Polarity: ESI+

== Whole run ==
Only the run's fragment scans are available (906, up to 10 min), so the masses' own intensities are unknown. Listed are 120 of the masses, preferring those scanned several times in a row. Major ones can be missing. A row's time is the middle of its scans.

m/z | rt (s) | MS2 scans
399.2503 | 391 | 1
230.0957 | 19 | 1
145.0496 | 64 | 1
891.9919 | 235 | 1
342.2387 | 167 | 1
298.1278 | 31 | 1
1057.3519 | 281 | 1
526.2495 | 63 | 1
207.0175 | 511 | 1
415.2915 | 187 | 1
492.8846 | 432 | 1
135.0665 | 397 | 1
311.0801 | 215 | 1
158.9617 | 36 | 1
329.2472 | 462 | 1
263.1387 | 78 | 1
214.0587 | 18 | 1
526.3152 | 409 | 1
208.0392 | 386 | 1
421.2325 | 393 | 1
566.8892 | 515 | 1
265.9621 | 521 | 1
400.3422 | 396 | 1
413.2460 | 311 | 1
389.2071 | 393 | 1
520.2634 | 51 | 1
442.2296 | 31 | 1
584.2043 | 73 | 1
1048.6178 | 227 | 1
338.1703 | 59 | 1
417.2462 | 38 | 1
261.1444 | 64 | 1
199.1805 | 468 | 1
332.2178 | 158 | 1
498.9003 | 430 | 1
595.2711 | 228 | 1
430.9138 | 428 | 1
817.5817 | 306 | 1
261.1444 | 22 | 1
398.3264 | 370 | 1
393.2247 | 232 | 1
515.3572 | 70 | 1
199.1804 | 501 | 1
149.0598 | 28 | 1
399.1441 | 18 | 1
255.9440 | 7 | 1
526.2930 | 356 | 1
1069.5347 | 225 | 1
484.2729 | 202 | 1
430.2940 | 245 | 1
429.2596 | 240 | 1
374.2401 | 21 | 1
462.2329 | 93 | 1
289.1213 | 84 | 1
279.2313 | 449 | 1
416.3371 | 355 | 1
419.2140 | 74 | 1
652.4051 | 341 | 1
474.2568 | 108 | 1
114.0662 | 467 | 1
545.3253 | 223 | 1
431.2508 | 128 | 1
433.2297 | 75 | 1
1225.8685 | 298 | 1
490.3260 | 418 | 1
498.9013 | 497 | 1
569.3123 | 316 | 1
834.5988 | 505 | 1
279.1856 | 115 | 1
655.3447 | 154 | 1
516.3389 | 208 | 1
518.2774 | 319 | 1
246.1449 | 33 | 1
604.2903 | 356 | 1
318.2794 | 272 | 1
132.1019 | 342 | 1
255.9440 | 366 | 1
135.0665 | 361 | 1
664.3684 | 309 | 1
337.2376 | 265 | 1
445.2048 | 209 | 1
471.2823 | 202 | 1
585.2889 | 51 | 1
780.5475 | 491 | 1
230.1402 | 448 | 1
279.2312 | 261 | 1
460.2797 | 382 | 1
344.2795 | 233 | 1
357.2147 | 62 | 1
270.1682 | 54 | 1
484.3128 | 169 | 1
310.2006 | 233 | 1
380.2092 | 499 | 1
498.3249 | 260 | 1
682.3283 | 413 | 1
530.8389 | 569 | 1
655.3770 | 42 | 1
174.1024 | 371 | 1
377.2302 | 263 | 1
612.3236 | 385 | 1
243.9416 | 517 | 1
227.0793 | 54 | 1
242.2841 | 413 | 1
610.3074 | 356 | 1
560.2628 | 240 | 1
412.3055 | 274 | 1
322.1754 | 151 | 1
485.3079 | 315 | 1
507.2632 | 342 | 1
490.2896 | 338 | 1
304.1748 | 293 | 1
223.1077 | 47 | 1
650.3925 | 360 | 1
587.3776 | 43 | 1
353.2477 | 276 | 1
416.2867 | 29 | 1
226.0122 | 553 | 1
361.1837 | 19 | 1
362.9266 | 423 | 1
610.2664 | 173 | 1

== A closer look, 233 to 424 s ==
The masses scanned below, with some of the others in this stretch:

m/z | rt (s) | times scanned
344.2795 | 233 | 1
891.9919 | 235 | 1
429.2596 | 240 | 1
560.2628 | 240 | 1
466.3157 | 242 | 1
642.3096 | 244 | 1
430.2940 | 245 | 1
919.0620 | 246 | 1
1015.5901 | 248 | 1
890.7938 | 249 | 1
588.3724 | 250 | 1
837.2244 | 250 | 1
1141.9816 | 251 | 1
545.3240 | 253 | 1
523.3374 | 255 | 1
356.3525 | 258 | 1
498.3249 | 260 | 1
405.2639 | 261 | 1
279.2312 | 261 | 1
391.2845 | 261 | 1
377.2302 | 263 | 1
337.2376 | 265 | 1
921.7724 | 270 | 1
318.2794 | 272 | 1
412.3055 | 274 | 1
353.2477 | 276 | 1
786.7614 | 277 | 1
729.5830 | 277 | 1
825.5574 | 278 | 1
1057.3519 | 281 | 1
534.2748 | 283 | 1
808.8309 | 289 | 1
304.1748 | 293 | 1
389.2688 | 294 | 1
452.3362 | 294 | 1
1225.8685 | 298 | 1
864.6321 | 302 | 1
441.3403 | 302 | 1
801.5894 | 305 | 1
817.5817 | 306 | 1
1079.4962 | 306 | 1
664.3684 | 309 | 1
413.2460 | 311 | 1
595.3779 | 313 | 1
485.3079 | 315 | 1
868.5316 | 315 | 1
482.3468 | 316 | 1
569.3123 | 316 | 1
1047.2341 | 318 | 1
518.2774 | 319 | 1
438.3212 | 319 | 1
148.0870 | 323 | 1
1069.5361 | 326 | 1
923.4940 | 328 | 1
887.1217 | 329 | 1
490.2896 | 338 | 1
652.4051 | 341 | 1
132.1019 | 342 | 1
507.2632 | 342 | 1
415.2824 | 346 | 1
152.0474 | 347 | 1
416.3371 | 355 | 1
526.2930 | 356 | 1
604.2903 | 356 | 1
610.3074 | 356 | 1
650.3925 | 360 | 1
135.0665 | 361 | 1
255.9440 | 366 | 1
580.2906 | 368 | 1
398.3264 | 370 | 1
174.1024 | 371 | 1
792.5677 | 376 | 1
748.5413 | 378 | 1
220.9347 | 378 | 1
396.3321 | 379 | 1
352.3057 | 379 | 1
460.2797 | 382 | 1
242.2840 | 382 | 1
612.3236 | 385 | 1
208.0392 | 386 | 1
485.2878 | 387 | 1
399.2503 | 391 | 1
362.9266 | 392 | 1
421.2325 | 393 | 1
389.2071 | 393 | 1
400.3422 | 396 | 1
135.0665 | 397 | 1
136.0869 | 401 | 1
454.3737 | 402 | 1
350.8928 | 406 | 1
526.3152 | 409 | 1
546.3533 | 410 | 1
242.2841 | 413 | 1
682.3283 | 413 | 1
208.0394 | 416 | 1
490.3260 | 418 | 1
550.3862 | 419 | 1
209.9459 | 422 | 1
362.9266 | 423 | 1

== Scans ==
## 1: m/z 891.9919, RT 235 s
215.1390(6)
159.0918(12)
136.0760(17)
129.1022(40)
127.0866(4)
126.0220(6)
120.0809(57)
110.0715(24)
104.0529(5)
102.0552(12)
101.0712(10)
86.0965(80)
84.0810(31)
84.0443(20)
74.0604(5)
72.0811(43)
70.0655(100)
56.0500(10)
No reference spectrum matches. Formula: undetermined. Small ions: 159.0918 C10H11N2+, 136.0760 C8H10NO+, 129.1022 C6H13N2O+, 120.0809 C8H10N+, 110.0715 C5H8N3+, 102.0552 C4H8NO2+, 101.0712 C4H9N2O+, 86.0965 C5H12N+, 84.0810 C5H10N+, 84.0443 C4H6NO+, 74.0604 C3H8NO+, 72.0811 C4H10N+, 70.0655 C4H8N+, 56.0500 C3H6N+.

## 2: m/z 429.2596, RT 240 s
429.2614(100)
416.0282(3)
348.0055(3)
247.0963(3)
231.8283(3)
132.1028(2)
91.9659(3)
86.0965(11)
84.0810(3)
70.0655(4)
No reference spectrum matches. Tentative formulas, best first: C21H37N2O7+, score 0.09. Small ions: 86.0965 C5H12N+, 84.0810 C5H10N+, 70.0655 C4H8N+.

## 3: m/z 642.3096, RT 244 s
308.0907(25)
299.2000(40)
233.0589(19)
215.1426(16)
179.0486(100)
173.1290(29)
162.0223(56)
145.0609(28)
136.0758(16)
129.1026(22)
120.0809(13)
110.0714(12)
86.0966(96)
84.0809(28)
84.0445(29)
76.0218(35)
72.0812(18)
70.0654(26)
Likely formula C30H47N3O10S ([M+H]+, ion C30H48N3O10S+). Confidence 0.93. Likely class: Carboxylic acids and derivatives.
Annotated peaks:
70.0654 C4H8N+
72.0812 C4H10N+
76.0218 C2H6NS+
84.0445 C4H6NO+
84.0809 C5H10N+
86.0966 C5H12N+
110.0714 C5H8N3+
120.0809 C8H10N+
129.1026 C6H13N2O+
136.0758 C8H10NO+
145.0609 C5H9N2O3+
162.0223 C5H8NO3S+
173.1290 C8H17N2O2+
215.1426 C15H19O+
299.2000 C20H27O2+
Chance of each structure for C30H47N3O10S [M+H]+:
prostaglandin J2-S-(S)-glutathione, CCCCCC(O)C=CC1C(=O)CC(SCC(NC(=O)CCC(N)C(=O)O)C(=O)NCC(=O)O)C1CC=CCCCC(=O)O: 28%
prostaglandin A2-S-(R)-glutathione, CCCCCC(O)C=CC1C(SCC(NC(=O)CCC(N)C(=O)O)C(=O)NCC(=O)O)CC(=O)C1CC=CCCCC(=O)O: 20%
other: 52%

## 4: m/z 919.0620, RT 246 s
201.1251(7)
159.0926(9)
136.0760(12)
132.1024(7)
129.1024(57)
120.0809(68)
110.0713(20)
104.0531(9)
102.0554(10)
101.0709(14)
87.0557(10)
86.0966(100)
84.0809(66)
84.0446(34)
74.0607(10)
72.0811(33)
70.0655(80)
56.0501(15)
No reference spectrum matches. Formula: undetermined. Small ions: 136.0760 C8H10NO+, 132.1024 C6H14NO2+, 129.1024 C6H13N2O+, 120.0809 C8H10N+, 110.0713 C5H8N3+, 102.0554 C4H8NO2+, 101.0709 C4H9N2O+, 87.0557 C3H7N2O+, 86.0966 C5H12N+, 84.0809 C5H10N+, 84.0446 C4H6NO+, 74.0607 C3H8NO+, 72.0811 C4H10N+, 70.0655 C4H8N+, 56.0501 C3H6N+.

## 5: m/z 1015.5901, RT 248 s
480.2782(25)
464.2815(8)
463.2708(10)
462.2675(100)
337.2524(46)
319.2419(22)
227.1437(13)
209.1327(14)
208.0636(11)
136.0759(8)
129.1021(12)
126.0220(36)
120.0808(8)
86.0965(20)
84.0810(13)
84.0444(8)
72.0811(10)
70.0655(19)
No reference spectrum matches. Formula: undetermined. Small ions: 136.0759 C8H10NO+, 129.1021 C6H13N2O+, 120.0808 C8H10N+, 86.0965 C5H12N+, 84.0810 C5H10N+, 84.0444 C4H6NO+, 72.0811 C4H10N+, 70.0655 C4H8N+.

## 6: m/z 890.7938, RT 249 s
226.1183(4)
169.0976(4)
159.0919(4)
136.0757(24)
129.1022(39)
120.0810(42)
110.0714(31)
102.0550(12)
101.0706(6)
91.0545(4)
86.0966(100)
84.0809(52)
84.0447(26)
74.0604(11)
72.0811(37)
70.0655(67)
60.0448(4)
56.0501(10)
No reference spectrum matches. Formula: undetermined. Small ions: 136.0757 C8H10NO+, 129.1022 C6H13N2O+, 120.0810 C8H10N+, 110.0714 C5H8N3+, 102.0550 C4H8NO2+, 101.0706 C4H9N2O+, 86.0966 C5H12N+, 84.0809 C5H10N+, 84.0447 C4H6NO+, 74.0604 C3H8NO+, 72.0811 C4H10N+, 70.0655 C4H8N+, 56.0501 C3H6N+.

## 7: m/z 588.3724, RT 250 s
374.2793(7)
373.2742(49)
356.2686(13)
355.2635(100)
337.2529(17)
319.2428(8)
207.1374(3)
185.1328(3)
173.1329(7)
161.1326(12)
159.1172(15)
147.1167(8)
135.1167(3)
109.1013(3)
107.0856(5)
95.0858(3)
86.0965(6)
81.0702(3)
Likely formula C30H50O10 ([M+NH4]+, ion C30H54NO10+). Much of the strong signal is not assigned to this ion.

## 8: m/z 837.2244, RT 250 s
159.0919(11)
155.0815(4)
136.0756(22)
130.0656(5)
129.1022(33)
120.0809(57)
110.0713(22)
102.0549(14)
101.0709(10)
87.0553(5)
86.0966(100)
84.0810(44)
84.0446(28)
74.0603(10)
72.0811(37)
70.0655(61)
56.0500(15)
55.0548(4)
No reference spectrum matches. Formula: undetermined. Small ions: 159.0919 C10H11N2+, 136.0756 C8H10NO+, 130.0656 C9H8N+, 129.1022 C6H13N2O+, 120.0809 C8H10N+, 110.0713 C5H8N3+, 102.0549 C4H8NO2+, 101.0709 C4H9N2O+, 86.0966 C5H12N+, 84.0810 C5H10N+, 84.0446 C4H6NO+, 74.0603 C3H8NO+, 72.0811 C4H10N+, 70.0655 C4H8N+, 56.0500 C3H6N+.

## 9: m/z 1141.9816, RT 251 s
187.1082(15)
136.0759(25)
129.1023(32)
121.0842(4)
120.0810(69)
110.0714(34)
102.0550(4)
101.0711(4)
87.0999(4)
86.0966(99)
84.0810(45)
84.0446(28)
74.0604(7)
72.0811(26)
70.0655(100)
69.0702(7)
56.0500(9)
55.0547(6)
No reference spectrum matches. Formula: undetermined. Small ions: 136.0759 C8H10NO+, 129.1023 C6H13N2O+, 120.0810 C8H10N+, 110.0714 C5H8N3+, 86.0966 C5H12N+, 84.0810 C5H10N+, 84.0446 C4H6NO+, 74.0604 C3H8NO+, 72.0811 C4H10N+, 70.0655 C4H8N+, 69.0702 C5H9+, 56.0500 C3H6N+, 55.0547 C4H7+.

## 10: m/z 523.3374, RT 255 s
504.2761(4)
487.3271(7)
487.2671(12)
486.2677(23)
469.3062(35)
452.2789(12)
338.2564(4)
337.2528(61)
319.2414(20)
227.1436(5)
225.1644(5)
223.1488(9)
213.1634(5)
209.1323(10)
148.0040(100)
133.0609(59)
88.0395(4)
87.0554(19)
[M+H]+ of C28H46N2O7; probably Asn-CA, CC(CCC(=O)NC(CC(N)=O)C(=O)O)C1CCC2C3C(O)CC4CC(O)CCC4(C)C3CC(O)C12C or a near isomer. Confidence 0.86. Likely class: Steroids and steroid derivatives.
Annotated peaks:
87.0554 C3H7N2O+
88.0395 C3H6NO2+
133.0609 C4H9N2O3+
209.1323 C16H17+
213.1634 C16H21+
223.1488 C17H19+
225.1644 C17H21+
227.1436 C16H19O+
452.2789 C28H38NO4+
469.3062 C28H41N2O4+ loss of 3 H2O
Chance of each structure for C28H46N2O7 [M+H]+:
Asn-CA, CC(CCC(=O)NC(CC(N)=O)C(=O)O)C1CCC2C3C(O)CC4CC(O)CCC4(C)C3CC(O)C12C: 24%
other: 76%

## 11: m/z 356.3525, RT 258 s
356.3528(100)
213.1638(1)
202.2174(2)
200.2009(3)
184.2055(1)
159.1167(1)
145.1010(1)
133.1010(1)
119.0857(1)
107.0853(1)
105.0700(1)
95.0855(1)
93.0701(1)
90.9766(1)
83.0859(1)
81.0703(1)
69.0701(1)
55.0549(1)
Tentative composition C22H46NO2+. This spectrum alone may not be enough to confirm it. Confidence 0.58.
Annotated peaks:
55.0549 C4H7+
69.0701 C5H9+
81.0703 C6H9+
83.0859 C6H11+
93.0701 C7H9+
95.0855 C7H11+
105.0700 C8H9+
107.0853 C8H11+
119.0857 C9H11+
133.1010 C10H13+
184.2055 C12H26N+ loss of C10H20O2
200.2009 C12H26NO+ loss of C10H20O
202.2174 C12H28NO+ loss of C10H18O
356.3528 C22H46NO2+ precursor

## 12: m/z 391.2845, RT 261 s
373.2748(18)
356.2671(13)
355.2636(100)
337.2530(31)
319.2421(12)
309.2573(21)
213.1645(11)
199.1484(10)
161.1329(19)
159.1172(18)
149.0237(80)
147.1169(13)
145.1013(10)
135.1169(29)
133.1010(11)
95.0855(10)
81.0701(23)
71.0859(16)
[M+H]+ of C24H38O4; probably 12-Ketolithocholic acid, CC(CCC(=O)O)C1CCC2C3CCC4CC(O)CCC4(C)C3CC(=O)C12C or a near isomer. Confidence 0.74. Likely class: Steroids and steroid derivatives.
Annotated peaks:
71.0859 C5H11+
81.0701 C6H9+
95.0855 C7H11+
133.1010 C10H13+
135.1169 C10H15+
145.1013 C11H13+
147.1169 C11H15+
149.0237 C8H5O3+
159.1172 C12H15+
161.1329 C12H17+
199.1484 C15H19+ loss of C9H20O4
213.1645 C16H21+ loss of C8H18O4
309.2573 C23H33+
319.2421 C24H31+
337.2530 C24H33O+ loss of 3 H2O
355.2636 C24H35O2+ loss of 2 H2O
373.2748 C24H37O3+ loss of H2O
Chance of each structure for C24H38O4 [M+H]+:
12-Ketolithocholic acid, CC(CCC(=O)O)C1CCC2C3CCC4CC(O)CCC4(C)C3CC(=O)C12C: 28%
3beta-Hydroxy-11-oxo-5beta-cholan-24-oic Acid, CC(CCC(=O)O)C1CCC2C3CCC4CC(O)CCC4(C)C3C(=O)CC12C: 12%
3alpha,7beta-Dihydroxy-5beta-chol-22-en-24-oic Acid, CC(C=CC(=O)O)C1CCC2C3C(O)CC4CC(O)CCC4(C)C3CCC12C: 6%
7beta-Hydroxy-12-oxo-5beta-cholan-24-oic Acid, CC(CCC(=O)O)C1CCC2C3C(O)CC4CCCCC4(C)C3CC(=O)C12C: 5%
other: 49%

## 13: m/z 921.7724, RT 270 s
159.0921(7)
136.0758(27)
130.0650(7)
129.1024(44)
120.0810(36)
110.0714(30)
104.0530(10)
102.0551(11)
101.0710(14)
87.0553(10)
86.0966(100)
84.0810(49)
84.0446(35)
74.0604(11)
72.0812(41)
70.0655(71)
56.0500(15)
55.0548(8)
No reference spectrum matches. Formula: undetermined. Small ions: 159.0921 C10H11N2+, 136.0758 C8H10NO+, 130.0650 C9H8N+, 129.1024 C6H13N2O+, 120.0810 C8H10N+, 110.0714 C5H8N3+, 102.0551 C4H8NO2+, 101.0710 C4H9N2O+, 87.0553 C3H7N2O+, 86.0966 C5H12N+, 84.0810 C5H10N+, 84.0446 C4H6NO+, 74.0604 C3H8NO+, 72.0812 C4H10N+, 70.0655 C4H8N+, 56.0500 C3H6N+, 55.0548 C4H7+.

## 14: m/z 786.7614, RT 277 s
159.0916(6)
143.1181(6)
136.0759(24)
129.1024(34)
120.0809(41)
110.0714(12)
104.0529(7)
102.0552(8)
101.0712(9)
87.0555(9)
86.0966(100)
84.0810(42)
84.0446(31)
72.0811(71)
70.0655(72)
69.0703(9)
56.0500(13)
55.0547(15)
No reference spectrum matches. Formula: undetermined. Small ions: 159.0916 C10H11N2+, 143.1181 C7H15N2O+, 136.0759 C8H10NO+, 129.1024 C6H13N2O+, 120.0809 C8H10N+, 110.0714 C5H8N3+, 102.0552 C4H8NO2+, 101.0712 C4H9N2O+, 87.0555 C3H7N2O+, 86.0966 C5H12N+, 84.0810 C5H10N+, 84.0446 C4H6NO+, 72.0811 C4H10N+, 70.0655 C4H8N+, 69.0703 C5H9+, 56.0500 C3H6N+, 55.0547 C4H7+.

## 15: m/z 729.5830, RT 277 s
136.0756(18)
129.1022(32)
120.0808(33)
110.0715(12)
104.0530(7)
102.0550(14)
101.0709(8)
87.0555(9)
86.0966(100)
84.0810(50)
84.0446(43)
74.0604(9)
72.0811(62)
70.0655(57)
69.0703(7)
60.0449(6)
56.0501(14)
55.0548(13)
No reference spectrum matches. Formula: undetermined. Small ions: 136.0756 C8H10NO+, 129.1022 C6H13N2O+, 120.0808 C8H10N+, 110.0715 C5H8N3+, 102.0550 C4H8NO2+, 101.0709 C4H9N2O+, 87.0555 C3H7N2O+, 86.0966 C5H12N+, 84.0810 C5H10N+, 84.0446 C4H6NO+, 74.0604 C3H8NO+, 72.0811 C4H10N+, 70.0655 C4H8N+, 69.0703 C5H9+, 60.0449 C2H6NO+, 56.0501 C3H6N+, 55.0548 C4H7+.

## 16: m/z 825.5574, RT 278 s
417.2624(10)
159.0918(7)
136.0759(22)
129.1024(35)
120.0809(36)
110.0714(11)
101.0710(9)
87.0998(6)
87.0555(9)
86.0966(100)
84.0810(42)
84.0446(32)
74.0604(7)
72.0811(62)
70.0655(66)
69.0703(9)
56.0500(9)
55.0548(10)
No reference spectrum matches. Formula: undetermined. Small ions: 159.0918 C10H11N2+, 136.0759 C8H10NO+, 129.1024 C6H13N2O+, 120.0809 C8H10N+, 110.0714 C5H8N3+, 101.0710 C4H9N2O+, 87.0555 C3H7N2O+, 86.0966 C5H12N+, 84.0810 C5H10N+, 84.0446 C4H6NO+, 74.0604 C3H8NO+, 72.0811 C4H10N+, 70.0655 C4H8N+, 69.0703 C5H9+, 56.0500 C3H6N+, 55.0548 C4H7+.

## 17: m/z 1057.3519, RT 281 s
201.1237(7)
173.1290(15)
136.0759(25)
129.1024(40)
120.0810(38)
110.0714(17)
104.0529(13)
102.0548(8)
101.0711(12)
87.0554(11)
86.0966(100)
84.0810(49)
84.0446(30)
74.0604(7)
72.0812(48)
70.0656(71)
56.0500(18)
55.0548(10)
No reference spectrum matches. Formula: undetermined. Small ions: 173.1290 C8H17N2O2+, 136.0759 C8H10NO+, 129.1024 C6H13N2O+, 120.0810 C8H10N+, 110.0714 C5H8N3+, 102.0548 C4H8NO2+, 101.0711 C4H9N2O+, 87.0554 C3H7N2O+, 86.0966 C5H12N+, 84.0810 C5H10N+, 84.0446 C4H6NO+, 74.0604 C3H8NO+, 72.0812 C4H10N+, 70.0656 C4H8N+, 56.0500 C3H6N+, 55.0548 C4H7+.

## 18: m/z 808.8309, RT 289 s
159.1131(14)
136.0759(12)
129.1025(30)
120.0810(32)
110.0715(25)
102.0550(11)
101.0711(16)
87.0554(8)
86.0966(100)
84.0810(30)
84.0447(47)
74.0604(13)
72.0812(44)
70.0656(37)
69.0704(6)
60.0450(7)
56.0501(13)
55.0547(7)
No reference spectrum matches. Formula: undetermined. Small ions: 159.1131 C7H15N2O2+, 136.0759 C8H10NO+, 129.1025 C6H13N2O+, 120.0810 C8H10N+, 110.0715 C5H8N3+, 102.0550 C4H8NO2+, 101.0711 C4H9N2O+, 87.0554 C3H7N2O+, 86.0966 C5H12N+, 84.0810 C5H10N+, 84.0447 C4H6NO+, 74.0604 C3H8NO+, 72.0812 C4H10N+, 70.0656 C4H8N+, 69.0704 C5H9+, 60.0450 C2H6NO+, 56.0501 C3H6N+, 55.0547 C4H7+.

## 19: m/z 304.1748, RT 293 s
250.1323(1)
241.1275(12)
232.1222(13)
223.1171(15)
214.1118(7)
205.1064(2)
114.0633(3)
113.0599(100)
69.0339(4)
Likely C=C(C)C(=O)OCCOCCOCCOC(=O)C(=C)C (C14H22O6, [M+NH4]+). Confidence 0.71.
Annotated peaks:
113.0599 C6H9O2+ (piece *CCOC(=O)C(=C)C)
223.1171 C9H19O6+ loss of C5H7N
Chance of each structure for C14H22O6 [M+NH4]+:
C=C(C)C(=O)OCCOCCOCCOC(=O)C(=C)C: 71%
other: 29%

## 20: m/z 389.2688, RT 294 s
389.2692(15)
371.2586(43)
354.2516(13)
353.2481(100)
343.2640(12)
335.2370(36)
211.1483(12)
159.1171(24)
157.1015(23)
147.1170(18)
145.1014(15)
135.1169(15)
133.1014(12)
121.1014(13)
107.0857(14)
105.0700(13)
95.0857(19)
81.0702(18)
Likely formula C24H40O6 ([M+H-2H2O]+, ion C24H37O4+). Confidence 0.82. Likely class: Steroids and steroid derivatives.
Annotated peaks:
81.0702 C6H9+
95.0857 C7H11+
105.0700 C8H9+
107.0857 C8H11+
121.1014 C9H13+
133.1014 C10H13+
135.1169 C10H15+
145.1014 C11H13+
147.1170 C11H15+
157.1015 C12H13+
159.1171 C12H15+
211.1483 C16H19+ loss of C8H18O4
335.2370 C24H31O+ loss of 3 H2O
343.2640 C23H35O2+ loss of CH2O2
353.2481 C24H33O2+ loss of 2 H2O
371.2586 C24H35O3+ loss of H2O
389.2692 C24H37O4+ precursor
Chance of each structure:
3beta,7alpha,12alpha-Trihydroxychol-5-en-24-oic Acid, CC(CCC(=O)O)C1CCC2C3C(O)C=C4CC(O)CCC4(C)C3CC(O)C12C as [M+H-H2O]+: 11%
CC(CCC(=O)O)C1CCC2C3C(O)C(O)C4CC(O)CCC4(C)C3CC(O)C12C as [M+H-2H2O]+: 5%
CC(CCC(=O)O)C1CCC2C3C(=O)C(O)C4CC(O)CCC4(C)C3CCC12C as [M+H-H2O]+: 4%
other: 80%

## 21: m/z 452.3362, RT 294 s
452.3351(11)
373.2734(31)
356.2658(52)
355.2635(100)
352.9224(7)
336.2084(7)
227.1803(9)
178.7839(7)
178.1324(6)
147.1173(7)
Tentative composition C26H46NO5+. Confidence 0.65. Likely class: Steroids and steroid derivatives.
Annotated peaks:
147.1173 C11H15+
227.1803 C17H23+
355.2635 C24H35O2+
373.2734 C24H37O3+
452.3351 C26H46NO5+ precursor

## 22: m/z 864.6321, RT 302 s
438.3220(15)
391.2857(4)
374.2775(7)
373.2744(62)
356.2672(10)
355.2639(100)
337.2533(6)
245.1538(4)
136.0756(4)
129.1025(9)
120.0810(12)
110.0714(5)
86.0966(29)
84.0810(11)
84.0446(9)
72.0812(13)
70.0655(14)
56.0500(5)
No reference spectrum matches. Formula: undetermined. Small ions: 129.1025 C6H13N2O+, 120.0810 C8H10N+, 86.0966 C5H12N+, 84.0810 C5H10N+, 84.0446 C4H6NO+, 72.0812 C4H10N+, 70.0655 C4H8N+.

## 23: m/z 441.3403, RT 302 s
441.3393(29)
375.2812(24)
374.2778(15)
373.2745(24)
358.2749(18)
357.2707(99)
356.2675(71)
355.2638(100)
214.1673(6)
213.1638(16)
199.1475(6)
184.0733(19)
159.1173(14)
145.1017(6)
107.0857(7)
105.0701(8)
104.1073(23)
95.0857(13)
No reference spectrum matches. Formula: undetermined. Small ions: 159.1173 C12H15+, 145.1017 C11H13+, 107.0857 C8H11+, 105.0701 C8H9+, 104.1073 C5H14NO+, 95.0857 C7H11+.

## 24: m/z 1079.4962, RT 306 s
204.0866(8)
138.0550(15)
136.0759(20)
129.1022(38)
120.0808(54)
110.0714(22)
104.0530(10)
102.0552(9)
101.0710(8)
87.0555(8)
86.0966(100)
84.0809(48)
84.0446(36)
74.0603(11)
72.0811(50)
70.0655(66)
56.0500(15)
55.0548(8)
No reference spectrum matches. Formula: undetermined. Small ions: 138.0550 C7H8NO2+, 136.0759 C8H10NO+, 129.1022 C6H13N2O+, 120.0808 C8H10N+, 110.0714 C5H8N3+, 102.0552 C4H8NO2+, 101.0710 C4H9N2O+, 87.0555 C3H7N2O+, 86.0966 C5H12N+, 84.0809 C5H10N+, 84.0446 C4H6NO+, 74.0603 C3H8NO+, 72.0811 C4H10N+, 70.0655 C4H8N+, 56.0500 C3H6N+, 55.0548 C4H7+.

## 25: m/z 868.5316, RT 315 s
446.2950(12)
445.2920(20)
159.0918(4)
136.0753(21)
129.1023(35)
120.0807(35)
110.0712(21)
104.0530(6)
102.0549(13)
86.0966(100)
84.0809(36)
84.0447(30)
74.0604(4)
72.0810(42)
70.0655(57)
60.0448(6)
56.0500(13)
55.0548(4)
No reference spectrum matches. Formula: undetermined. Small ions: 129.1023 C6H13N2O+, 120.0807 C8H10N+, 110.0712 C5H8N3+, 102.0549 C4H8NO2+, 86.0966 C5H12N+, 84.0809 C5H10N+, 84.0447 C4H6NO+, 72.0810 C4H10N+, 70.0655 C4H8N+, 60.0448 C2H6NO+, 56.0500 C3H6N+.

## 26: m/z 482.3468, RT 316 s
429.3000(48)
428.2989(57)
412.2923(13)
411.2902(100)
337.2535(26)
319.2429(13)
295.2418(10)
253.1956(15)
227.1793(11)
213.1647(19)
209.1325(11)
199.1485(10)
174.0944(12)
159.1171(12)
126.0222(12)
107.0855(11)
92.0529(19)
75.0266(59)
Likely formula C27H44O6 ([M+NH4]+, ion C27H48NO6+). Confidence 0.91. Likely class: Steroids and steroid derivatives. This scan alone may not settle the call.
Annotated peaks:
107.0855 C8H11+
159.1171 C12H15+
199.1485 C15H19+
209.1325 C16H17+
213.1647 C16H21+
227.1793 C17H23+
253.1956 C19H25+
319.2429 C24H31+
337.2535 C24H33O+
411.2902 C27H39O3+
429.3000 C27H41O4+ loss of 2 H2O + NH3
Chance of each structure for C27H44O6 [M+NH4]+:
CC(CC=CC(CO)C(=O)O)C1CCC2C3C(O)CC4CC(O)CCC4(C)C3CC(O)C12C: 28%
CC(=CCCC(C)C1CCC2C3C(O)CC4CC(O)CC(O)C4(C)C3CC(O)C12C)C(=O)O: 4%
other: 68%

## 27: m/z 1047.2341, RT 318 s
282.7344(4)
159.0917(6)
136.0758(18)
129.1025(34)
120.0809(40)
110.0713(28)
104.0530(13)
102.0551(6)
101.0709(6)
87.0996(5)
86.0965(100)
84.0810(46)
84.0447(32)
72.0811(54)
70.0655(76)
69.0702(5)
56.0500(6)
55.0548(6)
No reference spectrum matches. Formula: undetermined. Small ions: 159.0917 C10H11N2+, 136.0758 C8H10NO+, 129.1025 C6H13N2O+, 120.0809 C8H10N+, 110.0713 C5H8N3+, 102.0551 C4H8NO2+, 101.0709 C4H9N2O+, 86.0965 C5H12N+, 84.0810 C5H10N+, 84.0447 C4H6NO+, 72.0811 C4H10N+, 70.0655 C4H8N+, 69.0702 C5H9+, 56.0500 C3H6N+, 55.0548 C4H7+.

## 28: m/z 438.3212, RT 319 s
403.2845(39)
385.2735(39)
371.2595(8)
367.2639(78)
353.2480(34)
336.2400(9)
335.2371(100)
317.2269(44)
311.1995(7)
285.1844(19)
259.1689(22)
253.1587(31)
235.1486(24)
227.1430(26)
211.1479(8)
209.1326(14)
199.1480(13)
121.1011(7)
Tentatively COC(=O)CCC(C)C1CCC2C3C(=O)CC4CC(O)CCC4(C)C3CC(O)C12C (C25H40O5, [M+NH4]+). Confidence 0.65. Likely class: Steroids and steroid derivatives.
Annotated peaks:
121.1011 C9H13+
199.1480 C15H19+
209.1326 C16H17+
211.1479 C16H19+
227.1430 C16H19O+
235.1486 C18H19+
335.2371 C24H31O+
353.2480 C24H33O2+
367.2639 C25H35O2+
371.2595 C24H35O3+
385.2735 C25H37O3+ loss of 2 H2O + NH3
403.2845 C25H39O4+ loss of H2O + NH3
Chance of each structure for C25H40O5 [M+NH4]+:
COC(=O)CCC(C)C1CCC2C3C(=O)CC4CC(O)CCC4(C)C3CC(O)C12C: 65%
other: 35%

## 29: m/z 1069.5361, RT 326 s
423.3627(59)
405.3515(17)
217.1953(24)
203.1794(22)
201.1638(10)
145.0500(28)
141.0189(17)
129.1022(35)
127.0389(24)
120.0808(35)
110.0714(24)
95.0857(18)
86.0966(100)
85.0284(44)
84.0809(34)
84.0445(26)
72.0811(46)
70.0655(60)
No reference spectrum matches. Formula: undetermined. Small ions: 141.0189 C6H5O4+, 129.1022 C6H13N2O+, 127.0389 C6H7O3+, 120.0808 C8H10N+, 110.0714 C5H8N3+, 95.0857 C7H11+, 86.0966 C5H12N+, 85.0284 C4H5O2+, 84.0809 C5H10N+, 84.0445 C4H6NO+, 72.0811 C4H10N+, 70.0655 C4H8N+.

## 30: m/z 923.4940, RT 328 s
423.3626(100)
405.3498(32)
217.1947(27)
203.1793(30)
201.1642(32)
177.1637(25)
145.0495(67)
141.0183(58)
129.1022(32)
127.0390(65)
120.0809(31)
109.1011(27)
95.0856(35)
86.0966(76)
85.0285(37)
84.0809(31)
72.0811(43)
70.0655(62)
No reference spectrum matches. Formula: undetermined. Small ions: 129.1022 C6H13N2O+, 127.0390 C6H7O3+, 120.0809 C8H10N+, 109.1011 C8H13+, 95.0856 C7H11+, 86.0966 C5H12N+, 85.0285 C4H5O2+, 84.0809 C5H10N+, 72.0811 C4H10N+, 70.0655 C4H8N+.

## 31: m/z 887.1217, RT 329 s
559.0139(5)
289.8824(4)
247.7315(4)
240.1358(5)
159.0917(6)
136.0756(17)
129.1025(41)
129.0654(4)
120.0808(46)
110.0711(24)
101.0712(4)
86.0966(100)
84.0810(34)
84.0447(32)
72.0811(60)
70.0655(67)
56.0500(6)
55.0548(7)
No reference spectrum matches. Formula: undetermined. Small ions: 159.0917 C10H11N2+, 136.0756 C8H10NO+, 129.1025 C6H13N2O+, 120.0808 C8H10N+, 110.0711 C5H8N3+, 86.0966 C5H12N+, 84.0810 C5H10N+, 84.0447 C4H6NO+, 72.0811 C4H10N+, 70.0655 C4H8N+, 56.0500 C3H6N+, 55.0548 C4H7+.

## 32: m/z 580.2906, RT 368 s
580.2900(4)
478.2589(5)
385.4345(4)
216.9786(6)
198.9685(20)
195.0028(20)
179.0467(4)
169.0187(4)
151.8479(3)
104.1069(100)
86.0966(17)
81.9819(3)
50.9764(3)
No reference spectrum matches. Formula: undetermined. Small ions: 104.1069 C5H14NO+, 86.0966 C5H12N+.

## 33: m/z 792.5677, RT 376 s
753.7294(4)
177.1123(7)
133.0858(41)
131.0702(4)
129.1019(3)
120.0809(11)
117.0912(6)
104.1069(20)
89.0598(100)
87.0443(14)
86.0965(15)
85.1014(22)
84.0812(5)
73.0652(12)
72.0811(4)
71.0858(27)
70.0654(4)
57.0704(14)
[M+NH4]+ of C38H78O15; a weak lead is CCCCCCCCCCOCCOCCOCCOCCOCCOCCOCCOCCOCCOCCOCCOCCOCCOCCO or something close to it. Confidence 0.68. Likely class: Organooxygen compounds.
Annotated peaks:
57.0704 C4H9+
71.0858 C5H11+
73.0652 C4H9O+
85.1014 C6H13+
87.0443 C4H7O2+
89.0598 C4H9O2+
117.0912 C6H13O2+
133.0858 C6H13O3+
177.1123 C8H17O4+

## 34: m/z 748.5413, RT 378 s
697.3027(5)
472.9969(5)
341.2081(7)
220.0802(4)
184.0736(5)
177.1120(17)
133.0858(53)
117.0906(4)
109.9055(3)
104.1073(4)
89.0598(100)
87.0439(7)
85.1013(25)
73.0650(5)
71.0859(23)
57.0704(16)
[M+NH4]+ of C36H74O14; a weak lead is CCCCCCCCCCOCCOCCOCCOCCOCCOCCOCCOCCOCCOCCOCCOCCOCCO or something close to it. Confidence 0.60. Likely class: Organooxygen compounds.
Annotated peaks:
57.0704 C4H9+
71.0859 C5H11+
73.0650 C4H9O+
85.1013 C6H13+
87.0439 C4H7O2+
89.0598 C4H9O2+
117.0906 C6H13O2+
133.0858 C6H13O3+
177.1120 C8H17O4+

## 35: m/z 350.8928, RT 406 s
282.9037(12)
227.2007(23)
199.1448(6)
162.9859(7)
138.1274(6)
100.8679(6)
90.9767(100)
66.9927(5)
Reads as inorganic or metal-containing ion. Confidence 0.65.

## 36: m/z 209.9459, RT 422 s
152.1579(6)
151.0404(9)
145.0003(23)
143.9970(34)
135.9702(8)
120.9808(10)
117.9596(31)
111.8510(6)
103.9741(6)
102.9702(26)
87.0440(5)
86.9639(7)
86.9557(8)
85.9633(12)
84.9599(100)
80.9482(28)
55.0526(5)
Reads as inorganic or metal-containing ion. Confidence 0.80.

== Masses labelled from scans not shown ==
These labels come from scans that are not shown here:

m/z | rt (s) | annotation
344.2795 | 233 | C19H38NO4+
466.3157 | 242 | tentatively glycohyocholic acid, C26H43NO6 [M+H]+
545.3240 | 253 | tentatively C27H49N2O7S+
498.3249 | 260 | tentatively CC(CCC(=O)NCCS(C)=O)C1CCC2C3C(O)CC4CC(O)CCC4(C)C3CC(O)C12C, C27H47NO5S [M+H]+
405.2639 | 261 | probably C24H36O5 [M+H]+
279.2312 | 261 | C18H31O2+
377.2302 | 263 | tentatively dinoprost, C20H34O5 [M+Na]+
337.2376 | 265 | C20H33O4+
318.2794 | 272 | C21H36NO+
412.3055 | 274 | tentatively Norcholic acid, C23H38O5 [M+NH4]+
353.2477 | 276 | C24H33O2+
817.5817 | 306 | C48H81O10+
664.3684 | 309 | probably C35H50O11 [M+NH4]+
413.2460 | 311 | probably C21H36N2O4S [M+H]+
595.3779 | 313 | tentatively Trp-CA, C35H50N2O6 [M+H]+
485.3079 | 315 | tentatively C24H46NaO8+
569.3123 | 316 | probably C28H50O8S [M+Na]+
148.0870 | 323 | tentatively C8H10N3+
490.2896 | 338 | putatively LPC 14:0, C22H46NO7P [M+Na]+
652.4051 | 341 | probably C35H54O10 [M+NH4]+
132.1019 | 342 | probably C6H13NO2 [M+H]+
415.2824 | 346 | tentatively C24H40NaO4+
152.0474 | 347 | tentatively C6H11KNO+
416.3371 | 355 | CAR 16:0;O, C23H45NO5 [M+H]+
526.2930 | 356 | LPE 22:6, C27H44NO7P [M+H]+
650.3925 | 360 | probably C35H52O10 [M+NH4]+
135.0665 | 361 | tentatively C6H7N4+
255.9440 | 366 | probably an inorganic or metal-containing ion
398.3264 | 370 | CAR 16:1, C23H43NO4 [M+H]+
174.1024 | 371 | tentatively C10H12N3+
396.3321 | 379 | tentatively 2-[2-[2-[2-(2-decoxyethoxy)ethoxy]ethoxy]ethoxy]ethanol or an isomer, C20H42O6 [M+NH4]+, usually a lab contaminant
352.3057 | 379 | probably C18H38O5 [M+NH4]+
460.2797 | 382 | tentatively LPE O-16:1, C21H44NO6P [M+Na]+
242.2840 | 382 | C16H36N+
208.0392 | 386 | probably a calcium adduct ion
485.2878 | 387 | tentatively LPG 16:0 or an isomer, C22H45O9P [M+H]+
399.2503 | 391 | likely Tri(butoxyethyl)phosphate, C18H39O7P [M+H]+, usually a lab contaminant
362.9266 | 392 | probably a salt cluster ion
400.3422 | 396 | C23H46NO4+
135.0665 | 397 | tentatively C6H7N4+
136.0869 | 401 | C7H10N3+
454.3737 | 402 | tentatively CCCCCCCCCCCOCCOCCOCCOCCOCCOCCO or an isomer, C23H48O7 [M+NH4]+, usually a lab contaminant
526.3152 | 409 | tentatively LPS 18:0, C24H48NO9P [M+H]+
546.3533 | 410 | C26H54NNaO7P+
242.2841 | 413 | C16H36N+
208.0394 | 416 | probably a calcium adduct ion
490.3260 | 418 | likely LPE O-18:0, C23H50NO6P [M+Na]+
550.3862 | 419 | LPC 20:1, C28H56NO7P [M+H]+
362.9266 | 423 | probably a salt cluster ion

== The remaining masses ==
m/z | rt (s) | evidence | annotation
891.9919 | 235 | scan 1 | not assigned
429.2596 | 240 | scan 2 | not assigned
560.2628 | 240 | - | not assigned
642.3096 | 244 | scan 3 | probably C30H47N3O10S [M+H]+
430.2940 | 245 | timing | probably [M+H-2H2O]+ of the molecule that gives 466.3157 (tentatively glycohyocholic acid)
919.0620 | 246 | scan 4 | not assigned
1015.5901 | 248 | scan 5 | not assigned
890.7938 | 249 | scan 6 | not assigned
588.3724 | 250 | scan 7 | probably C30H50O10 [M+NH4]+ (the spectrum may be mixed)
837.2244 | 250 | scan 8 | not assigned
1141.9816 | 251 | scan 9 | not assigned
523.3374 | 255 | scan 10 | likely Asn-CA or an isomer, C28H46N2O7 [M+H]+
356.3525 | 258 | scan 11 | tentatively C22H46NO2+
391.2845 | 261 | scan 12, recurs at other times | likely 12-Ketolithocholic acid or an isomer, C24H38O4 [M+H]+ (perhaps background, or a peak's tail)
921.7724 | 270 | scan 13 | not assigned
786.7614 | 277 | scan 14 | not assigned
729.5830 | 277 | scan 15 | not assigned
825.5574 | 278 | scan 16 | not assigned
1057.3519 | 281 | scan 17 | not assigned
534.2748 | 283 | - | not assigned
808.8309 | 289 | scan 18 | not assigned
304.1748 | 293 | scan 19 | likely C=C(C)C(=O)OCCOCCOCCOC(=O)C(=C)C, C14H22O6 [M+NH4]+, usually a lab contaminant
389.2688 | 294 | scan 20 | probably C24H40O6 [M+H-2H2O]+
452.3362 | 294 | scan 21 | tentatively C26H46NO5+
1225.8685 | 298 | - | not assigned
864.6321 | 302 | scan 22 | not assigned
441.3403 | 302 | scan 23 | not assigned
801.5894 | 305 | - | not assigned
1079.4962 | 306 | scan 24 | not assigned
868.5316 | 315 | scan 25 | not assigned
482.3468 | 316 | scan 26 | probably C27H44O6 [M+NH4]+
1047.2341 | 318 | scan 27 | not assigned
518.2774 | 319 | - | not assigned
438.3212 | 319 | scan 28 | tentatively COC(=O)CCC(C)C1CCC2C3C(=O)CC4CC(O)CCC4(C)C3CC(O)C12C, C25H40O5 [M+NH4]+
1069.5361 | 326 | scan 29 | not assigned
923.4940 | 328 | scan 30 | not assigned
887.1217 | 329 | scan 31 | not assigned
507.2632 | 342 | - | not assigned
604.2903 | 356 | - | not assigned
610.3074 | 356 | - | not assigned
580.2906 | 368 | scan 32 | not assigned
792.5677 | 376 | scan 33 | tentatively CCCCCCCCCCOCCOCCOCCOCCOCCOCCOCCOCCOCCOCCOCCOCCOCCOCCO or an isomer, C38H78O15 [M+NH4]+, usually a lab contaminant
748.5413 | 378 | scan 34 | tentatively CCCCCCCCCCOCCOCCOCCOCCOCCOCCOCCOCCOCCOCCOCCOCCOCCO or an isomer, C36H74O14 [M+NH4]+, usually a lab contaminant
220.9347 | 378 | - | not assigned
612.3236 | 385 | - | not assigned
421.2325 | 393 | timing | probably [M+Na]+ of the molecule that gives 399.2503 (likely Tri(butoxyethyl)phosphate), usually a lab contaminant
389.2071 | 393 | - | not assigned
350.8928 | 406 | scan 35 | probably an inorganic or metal-containing ion
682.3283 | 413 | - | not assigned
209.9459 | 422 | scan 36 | probably an inorganic or metal-containing ion

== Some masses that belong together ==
- At 242 s, 2 masses probably come from one molecule, tentatively glycohyocholic acid (C26H43NO6): 466.3157 [M+H]+ and 430.2940 [M+H-2H2O]+.
- At 391 s, 2 masses probably come from one molecule, likely Tri(butoxyethyl)phosphate (C18H39O7P), usually a lab contaminant: 399.2503 [M+H]+ and 421.2325 [M+Na]+.